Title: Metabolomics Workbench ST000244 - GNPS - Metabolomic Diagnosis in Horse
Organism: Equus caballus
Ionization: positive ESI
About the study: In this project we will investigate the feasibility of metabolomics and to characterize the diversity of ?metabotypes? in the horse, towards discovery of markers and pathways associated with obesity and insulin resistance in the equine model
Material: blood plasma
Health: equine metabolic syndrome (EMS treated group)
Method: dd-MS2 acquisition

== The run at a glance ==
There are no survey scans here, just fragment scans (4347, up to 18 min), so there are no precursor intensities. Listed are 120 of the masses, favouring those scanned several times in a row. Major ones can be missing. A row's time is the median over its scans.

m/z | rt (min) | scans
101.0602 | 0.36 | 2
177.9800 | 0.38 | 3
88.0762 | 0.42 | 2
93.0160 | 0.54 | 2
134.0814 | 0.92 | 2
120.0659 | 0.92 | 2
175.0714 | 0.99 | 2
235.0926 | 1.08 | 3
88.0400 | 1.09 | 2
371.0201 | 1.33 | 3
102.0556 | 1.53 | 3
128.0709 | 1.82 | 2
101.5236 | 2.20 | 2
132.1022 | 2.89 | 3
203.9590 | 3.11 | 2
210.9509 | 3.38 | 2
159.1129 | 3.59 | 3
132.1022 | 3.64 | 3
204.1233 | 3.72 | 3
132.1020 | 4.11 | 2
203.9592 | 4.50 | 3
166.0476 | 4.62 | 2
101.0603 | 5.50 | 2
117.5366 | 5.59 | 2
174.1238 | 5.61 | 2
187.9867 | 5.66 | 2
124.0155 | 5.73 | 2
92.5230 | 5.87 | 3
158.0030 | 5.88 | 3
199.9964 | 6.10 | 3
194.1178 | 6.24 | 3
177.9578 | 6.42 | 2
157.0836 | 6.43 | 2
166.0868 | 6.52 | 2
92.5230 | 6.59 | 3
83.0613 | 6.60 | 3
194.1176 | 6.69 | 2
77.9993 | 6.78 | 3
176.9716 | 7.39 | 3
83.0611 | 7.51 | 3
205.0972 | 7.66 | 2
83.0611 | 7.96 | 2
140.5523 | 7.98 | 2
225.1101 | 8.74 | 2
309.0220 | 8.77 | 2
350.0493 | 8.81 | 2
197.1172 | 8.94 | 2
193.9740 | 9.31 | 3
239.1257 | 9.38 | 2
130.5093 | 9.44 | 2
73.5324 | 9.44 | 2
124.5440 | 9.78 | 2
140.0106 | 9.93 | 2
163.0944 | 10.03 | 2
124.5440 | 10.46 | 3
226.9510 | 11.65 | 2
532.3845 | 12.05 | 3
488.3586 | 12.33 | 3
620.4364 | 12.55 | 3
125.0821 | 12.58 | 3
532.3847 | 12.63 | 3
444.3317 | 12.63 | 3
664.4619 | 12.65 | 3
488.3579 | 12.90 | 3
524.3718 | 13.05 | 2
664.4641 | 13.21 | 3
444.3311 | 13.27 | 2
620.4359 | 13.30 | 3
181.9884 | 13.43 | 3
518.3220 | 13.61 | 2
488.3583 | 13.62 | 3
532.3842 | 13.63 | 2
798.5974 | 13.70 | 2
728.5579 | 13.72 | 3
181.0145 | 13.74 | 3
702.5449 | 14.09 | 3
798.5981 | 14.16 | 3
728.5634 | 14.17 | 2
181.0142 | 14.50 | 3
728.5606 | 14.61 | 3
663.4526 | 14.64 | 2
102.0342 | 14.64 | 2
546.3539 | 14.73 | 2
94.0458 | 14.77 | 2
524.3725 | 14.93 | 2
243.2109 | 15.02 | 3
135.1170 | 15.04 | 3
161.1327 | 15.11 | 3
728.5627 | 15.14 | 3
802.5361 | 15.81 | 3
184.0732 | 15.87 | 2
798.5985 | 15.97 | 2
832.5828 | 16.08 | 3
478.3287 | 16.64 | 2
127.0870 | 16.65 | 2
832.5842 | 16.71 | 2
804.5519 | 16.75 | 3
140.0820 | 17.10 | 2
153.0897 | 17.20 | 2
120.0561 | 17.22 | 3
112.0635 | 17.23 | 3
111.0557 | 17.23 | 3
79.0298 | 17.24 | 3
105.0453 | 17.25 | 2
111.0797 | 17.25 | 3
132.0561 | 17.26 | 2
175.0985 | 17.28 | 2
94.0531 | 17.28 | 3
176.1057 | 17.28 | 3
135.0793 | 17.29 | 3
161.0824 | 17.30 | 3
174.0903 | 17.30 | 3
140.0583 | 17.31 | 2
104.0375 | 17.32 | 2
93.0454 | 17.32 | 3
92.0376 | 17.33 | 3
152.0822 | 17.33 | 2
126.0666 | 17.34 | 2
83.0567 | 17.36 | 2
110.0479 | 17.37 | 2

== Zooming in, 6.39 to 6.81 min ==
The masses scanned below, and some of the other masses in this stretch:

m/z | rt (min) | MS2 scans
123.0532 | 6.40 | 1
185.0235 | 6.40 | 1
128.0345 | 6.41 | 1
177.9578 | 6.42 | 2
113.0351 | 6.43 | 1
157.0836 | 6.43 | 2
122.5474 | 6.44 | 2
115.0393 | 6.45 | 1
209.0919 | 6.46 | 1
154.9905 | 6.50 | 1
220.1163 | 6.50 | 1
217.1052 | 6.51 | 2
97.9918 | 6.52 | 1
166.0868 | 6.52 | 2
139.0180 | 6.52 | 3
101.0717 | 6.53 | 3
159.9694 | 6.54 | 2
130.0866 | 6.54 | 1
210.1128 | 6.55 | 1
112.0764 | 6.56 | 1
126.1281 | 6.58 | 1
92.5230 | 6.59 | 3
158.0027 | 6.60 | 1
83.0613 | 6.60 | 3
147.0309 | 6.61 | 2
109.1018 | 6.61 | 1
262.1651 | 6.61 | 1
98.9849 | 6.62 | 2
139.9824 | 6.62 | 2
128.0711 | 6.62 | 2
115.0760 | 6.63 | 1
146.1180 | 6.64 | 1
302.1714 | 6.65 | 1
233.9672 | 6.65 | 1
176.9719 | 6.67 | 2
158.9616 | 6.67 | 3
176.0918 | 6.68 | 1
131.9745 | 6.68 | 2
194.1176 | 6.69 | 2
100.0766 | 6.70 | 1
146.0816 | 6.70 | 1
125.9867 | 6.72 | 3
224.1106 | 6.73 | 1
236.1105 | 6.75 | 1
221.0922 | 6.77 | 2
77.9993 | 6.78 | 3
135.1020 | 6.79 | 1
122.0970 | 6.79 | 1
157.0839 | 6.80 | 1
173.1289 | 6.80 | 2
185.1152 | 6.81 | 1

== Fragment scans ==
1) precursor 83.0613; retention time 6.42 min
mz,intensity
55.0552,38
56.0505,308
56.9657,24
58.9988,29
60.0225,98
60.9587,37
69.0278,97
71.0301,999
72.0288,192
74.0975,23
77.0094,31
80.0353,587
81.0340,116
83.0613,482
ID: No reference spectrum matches. No confident formula. Mass differences fit HCN to 56.0505. Small ions: 56.0505 C3H6N+.

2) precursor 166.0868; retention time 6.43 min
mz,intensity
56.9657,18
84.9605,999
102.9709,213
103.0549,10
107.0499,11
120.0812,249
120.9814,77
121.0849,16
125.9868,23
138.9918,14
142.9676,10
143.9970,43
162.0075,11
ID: Composition C9H12NO2+; not identified further. Much of the strong signal is not assigned to this ion.

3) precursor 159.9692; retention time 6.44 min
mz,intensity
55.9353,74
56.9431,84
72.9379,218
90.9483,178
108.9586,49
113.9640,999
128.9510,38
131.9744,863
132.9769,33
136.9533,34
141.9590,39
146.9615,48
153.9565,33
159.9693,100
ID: Likely inorganic or metal-containing ion.

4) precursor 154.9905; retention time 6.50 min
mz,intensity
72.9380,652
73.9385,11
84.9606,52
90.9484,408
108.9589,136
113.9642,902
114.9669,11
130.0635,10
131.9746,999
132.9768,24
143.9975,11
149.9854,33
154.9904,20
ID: Likely inorganic or metal-containing ion.

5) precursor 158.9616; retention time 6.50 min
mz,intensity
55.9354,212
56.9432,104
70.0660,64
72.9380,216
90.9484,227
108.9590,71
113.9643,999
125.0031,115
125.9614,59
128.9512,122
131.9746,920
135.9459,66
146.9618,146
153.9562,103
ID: Likely salt cluster ion.

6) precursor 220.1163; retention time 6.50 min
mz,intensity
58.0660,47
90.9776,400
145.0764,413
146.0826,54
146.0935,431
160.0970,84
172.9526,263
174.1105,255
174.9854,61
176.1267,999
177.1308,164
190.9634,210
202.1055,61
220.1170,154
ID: Tentative composition C9H18NO5+. A better scan would help confirm this.

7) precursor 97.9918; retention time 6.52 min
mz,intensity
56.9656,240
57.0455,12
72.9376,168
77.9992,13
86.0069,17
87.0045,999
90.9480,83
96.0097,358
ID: Likely inorganic or metal-containing ion. A better scan would help confirm this.

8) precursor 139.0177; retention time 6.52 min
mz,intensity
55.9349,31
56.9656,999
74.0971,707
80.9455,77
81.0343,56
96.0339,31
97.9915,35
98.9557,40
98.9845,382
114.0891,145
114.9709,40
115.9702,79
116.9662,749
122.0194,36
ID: Probably not a sample metabolite as such: calcium adduct ion, CaC4H7N2O+.

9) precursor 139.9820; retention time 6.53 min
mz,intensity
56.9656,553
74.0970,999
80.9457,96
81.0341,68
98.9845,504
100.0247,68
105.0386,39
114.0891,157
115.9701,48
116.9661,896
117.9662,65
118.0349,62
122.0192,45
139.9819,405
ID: Likely inorganic or metal-containing ion.

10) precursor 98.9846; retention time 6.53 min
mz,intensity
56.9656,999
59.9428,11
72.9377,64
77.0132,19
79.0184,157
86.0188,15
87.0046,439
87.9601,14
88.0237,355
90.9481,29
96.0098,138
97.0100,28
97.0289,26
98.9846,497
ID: Tentative composition C2H4KO2+. Much of the strong signal is not assigned to this ion.

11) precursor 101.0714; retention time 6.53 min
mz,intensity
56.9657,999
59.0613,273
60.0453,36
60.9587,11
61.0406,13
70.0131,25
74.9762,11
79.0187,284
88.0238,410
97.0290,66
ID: Tentative composition C4H9N2O+. The call may need more than this one scan. Much of the strong signal is not assigned to this ion.

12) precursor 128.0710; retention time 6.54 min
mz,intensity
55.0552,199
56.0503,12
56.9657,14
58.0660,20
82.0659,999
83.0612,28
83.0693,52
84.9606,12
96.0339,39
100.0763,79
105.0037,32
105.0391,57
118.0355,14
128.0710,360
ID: Composition C6H10NO2+; not identified further.
Chance of each structure:
  O=C(O)C1=NCCCC1 as [M+H]+ 0.31
  Isoguvacine, O=C(O)C1=CCNCC1 as [M+H]+ 0.07
  O=C(O)C1CCC(O)CN1 as [M+H-H2O]+ 0.04
  4-Methylene-proline, C=C1CNC(C(=O)O)C1 as [M+H]+ 0.04
  none of these 0.54

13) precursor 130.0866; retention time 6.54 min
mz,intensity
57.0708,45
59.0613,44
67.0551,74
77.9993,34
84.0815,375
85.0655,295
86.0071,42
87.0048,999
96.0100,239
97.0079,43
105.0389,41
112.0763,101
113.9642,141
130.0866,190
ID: Likely formula C6H11NO2 ([M+H]+, ion C6H12NO2+). Much of the strong signal is not assigned to this ion.

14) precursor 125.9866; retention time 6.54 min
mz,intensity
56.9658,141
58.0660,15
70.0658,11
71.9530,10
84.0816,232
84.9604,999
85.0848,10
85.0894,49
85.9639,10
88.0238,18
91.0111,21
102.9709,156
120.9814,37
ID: Likely inorganic or metal-containing ion.

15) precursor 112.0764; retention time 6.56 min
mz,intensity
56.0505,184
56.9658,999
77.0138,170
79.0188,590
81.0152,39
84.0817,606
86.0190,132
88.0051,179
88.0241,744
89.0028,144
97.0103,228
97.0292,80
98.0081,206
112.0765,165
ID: Tentative composition C6H10NO+. Much of the strong signal is not assigned to this ion.

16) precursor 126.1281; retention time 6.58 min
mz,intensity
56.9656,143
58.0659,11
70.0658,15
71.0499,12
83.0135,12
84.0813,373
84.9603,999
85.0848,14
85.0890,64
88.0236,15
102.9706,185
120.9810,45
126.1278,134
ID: Composition C8H16N+; not identified further. Much of the strong signal is not assigned to this ion.

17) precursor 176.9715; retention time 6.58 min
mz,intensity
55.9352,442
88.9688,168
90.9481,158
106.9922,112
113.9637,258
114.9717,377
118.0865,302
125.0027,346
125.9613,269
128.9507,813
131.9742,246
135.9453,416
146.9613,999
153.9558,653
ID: Likely inorganic or metal-containing ion.

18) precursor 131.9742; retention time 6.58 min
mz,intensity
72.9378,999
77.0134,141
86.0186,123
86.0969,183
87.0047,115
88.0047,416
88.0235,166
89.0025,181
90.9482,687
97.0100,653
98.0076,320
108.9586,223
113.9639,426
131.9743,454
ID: Probably not a sample metabolite as such: iron adduct ion, FeC2H6NO2+.

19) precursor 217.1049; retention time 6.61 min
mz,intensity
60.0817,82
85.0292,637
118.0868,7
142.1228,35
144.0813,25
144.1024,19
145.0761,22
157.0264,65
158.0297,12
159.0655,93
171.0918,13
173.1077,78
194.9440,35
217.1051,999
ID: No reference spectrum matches. No confident formula.

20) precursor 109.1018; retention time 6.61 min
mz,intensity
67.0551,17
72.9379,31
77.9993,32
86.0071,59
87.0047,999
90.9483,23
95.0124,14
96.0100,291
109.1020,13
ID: Tentative composition C8H13+. The call may need more than this one scan. Much of the strong signal is not assigned to this ion.

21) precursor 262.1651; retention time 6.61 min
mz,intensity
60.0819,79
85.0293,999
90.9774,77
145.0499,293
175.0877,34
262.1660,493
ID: [M+H]+ of CAR 5:0;O, C12H23NO5 (rule-based lipid annotation). The places of the oxygens and of any double bond are not determined.

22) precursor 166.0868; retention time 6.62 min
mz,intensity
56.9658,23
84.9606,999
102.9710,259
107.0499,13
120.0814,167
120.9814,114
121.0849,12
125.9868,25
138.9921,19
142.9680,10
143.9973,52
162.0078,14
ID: Composition C9H12NO2+; not identified further. Much of the strong signal is not assigned to this ion.

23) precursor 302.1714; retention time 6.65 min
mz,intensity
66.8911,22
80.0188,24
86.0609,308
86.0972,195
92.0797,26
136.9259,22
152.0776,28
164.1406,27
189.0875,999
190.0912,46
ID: Likely formula C13H23N3O5 ([M+H]+, ion C13H24N3O5+). Likely class: Carboxylic acids and derivatives.
Chance of each structure for C13H23N3O5 [M+H]+:
  CC(C)CC(N)C(=O)N1CC(O)CC1C(=O)NCC(=O)O (in silico) 0.09
  CCC(C)C(N)C(=O)N1CC(O)CC1C(=O)NCC(=O)O (in silico) 0.06
  none of these 0.85

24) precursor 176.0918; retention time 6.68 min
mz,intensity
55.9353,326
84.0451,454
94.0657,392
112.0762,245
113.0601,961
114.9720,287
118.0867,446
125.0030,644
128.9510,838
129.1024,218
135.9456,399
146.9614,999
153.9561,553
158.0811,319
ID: Likely formula C7H13NO4 ([M+H]+, ion C7H14NO4+). Much of the strong signal is not assigned to this ion.

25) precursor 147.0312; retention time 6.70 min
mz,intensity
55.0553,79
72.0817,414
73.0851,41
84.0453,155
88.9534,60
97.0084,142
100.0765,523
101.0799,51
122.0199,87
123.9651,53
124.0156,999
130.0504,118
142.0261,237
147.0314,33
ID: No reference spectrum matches. No confident formula. Small ions: 84.0453 C4H6NO+, 55.0553 C4H7+. Possible markers: 84.0453 (glutamate or glutamine fragment).

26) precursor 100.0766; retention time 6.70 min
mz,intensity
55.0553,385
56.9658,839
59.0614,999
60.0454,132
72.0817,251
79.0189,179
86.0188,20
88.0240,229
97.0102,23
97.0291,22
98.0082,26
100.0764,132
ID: Composition C5H10NO+; not identified further. May be an in-source fragment. Much of the strong signal is not assigned to this ion.

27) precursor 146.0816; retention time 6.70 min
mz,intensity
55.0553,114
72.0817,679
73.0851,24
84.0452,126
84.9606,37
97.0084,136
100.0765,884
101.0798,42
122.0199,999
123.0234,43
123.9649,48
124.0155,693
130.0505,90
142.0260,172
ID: Likely formula C6H11NO3 ([M+H]+, ion C6H12NO3+). Much of the strong signal is not assigned to this ion.

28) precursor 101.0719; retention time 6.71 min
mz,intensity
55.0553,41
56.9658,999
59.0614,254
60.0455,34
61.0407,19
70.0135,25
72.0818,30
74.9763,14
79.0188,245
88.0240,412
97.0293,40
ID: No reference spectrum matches. No confident formula. Mass differences fit C2H2O to 59.0614. Small ions: 59.0614 C2H7N2+.

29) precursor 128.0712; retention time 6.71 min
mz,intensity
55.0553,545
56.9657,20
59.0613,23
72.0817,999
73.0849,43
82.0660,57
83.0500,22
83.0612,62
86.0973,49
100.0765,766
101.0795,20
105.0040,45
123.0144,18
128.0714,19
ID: Composition C6H10NO2+; not identified further. Likely class: Carboxylic acids and derivatives.
Chance of each structure for C6H11NO3 [M+H-H2O]+:
  N-Isobutyrylglycine, CC(C)C(=O)NCC(=O)O 0.06
  2-formamido-3-methylbutanoic acid, CC(C)C(NC=O)C(=O)O 0.04
  none of these 0.90

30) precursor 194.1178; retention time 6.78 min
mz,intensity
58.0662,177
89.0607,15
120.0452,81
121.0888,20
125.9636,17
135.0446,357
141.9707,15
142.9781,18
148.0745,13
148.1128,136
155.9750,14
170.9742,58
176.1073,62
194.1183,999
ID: Likely formula C11H15NO2 ([M+H]+, ion C11H16NO2+).

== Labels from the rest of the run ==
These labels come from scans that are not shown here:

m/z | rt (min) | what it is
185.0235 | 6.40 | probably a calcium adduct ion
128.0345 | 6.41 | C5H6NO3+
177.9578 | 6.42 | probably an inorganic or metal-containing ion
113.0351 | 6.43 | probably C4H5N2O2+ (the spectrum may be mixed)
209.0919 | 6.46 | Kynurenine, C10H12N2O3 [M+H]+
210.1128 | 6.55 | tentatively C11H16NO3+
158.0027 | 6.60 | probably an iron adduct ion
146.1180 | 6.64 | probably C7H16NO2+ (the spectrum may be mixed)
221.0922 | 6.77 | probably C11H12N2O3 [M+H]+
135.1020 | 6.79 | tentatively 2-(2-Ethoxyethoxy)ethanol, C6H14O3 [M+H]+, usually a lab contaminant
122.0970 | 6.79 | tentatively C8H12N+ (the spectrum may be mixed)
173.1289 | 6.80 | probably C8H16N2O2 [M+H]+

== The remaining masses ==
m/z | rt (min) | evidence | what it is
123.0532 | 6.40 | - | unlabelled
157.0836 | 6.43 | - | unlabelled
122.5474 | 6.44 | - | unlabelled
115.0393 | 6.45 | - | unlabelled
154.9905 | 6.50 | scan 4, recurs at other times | probably an inorganic or metal-containing ion (perhaps background, or a peak's tail)
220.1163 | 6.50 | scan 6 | tentatively C9H18NO5+
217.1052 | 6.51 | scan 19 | unlabelled
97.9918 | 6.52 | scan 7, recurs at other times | probably an inorganic or metal-containing ion (perhaps background, or a peak's tail)
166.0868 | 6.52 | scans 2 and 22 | probably C9H12NO2+ (the spectrum may be mixed)
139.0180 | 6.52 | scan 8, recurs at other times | probably a calcium adduct ion (perhaps background, or a peak's tail)
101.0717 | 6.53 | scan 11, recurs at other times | tentatively C4H9N2O+ (the spectrum may be mixed) (perhaps background, or a peak's tail)
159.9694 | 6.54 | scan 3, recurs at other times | probably an inorganic or metal-containing ion (perhaps background, or a peak's tail)
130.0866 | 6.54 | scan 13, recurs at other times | probably C6H11NO2 [M+H]+ (the spectrum may be mixed) (perhaps background, or a peak's tail)
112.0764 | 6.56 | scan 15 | tentatively C6H10NO+ (the spectrum may be mixed)
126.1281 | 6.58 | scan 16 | probably C8H16N+ (the spectrum may be mixed)
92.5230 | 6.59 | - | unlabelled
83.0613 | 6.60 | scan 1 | unlabelled
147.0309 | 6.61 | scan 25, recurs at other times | unlabelled (perhaps background, or a peak's tail)
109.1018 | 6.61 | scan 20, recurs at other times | tentatively C8H13+ (the spectrum may be mixed) (perhaps background, or a peak's tail)
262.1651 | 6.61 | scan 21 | CAR 5:0;O, C12H23NO5 [M+H]+
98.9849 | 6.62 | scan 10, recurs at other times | tentatively C2H4KO2+ (the spectrum may be mixed) (perhaps background, or a peak's tail)
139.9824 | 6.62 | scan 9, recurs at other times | probably an inorganic or metal-containing ion (perhaps background, or a peak's tail)
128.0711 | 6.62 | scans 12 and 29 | C6H10NO2+
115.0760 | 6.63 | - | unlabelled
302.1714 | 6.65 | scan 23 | probably C13H23N3O5 [M+H]+
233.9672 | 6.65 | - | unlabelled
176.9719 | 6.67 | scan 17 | probably an inorganic or metal-containing ion
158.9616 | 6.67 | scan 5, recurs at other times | probably a salt cluster ion (perhaps background, or a peak's tail)
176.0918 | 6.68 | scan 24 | probably C7H13NO4 [M+H]+ (the spectrum may be mixed)
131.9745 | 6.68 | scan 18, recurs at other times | probably an iron adduct ion (perhaps background, or a peak's tail)
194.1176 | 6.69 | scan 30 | probably C11H15NO2 [M+H]+
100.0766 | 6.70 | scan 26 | probably C5H10NO+ (the spectrum may be mixed)
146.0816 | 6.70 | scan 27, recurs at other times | probably C6H11NO3 [M+H]+ (the spectrum may be mixed) (perhaps background, or a peak's tail)
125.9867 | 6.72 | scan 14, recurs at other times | probably an inorganic or metal-containing ion (perhaps background, or a peak's tail)
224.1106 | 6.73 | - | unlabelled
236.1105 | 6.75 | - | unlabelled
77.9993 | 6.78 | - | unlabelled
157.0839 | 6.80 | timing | probably [M+Na]+ of the molecule that gives 135.1020 (tentatively 2-(2-Ethoxyethoxy)ethanol), usually a lab contaminant
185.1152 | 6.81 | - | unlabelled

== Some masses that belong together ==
- At 6.79 min, 2 masses probably come from one molecule, tentatively 2-(2-Ethoxyethoxy)ethanol (C6H14O3), usually a lab contaminant: 135.1020 [M+H]+ and 157.0839 [M+Na]+.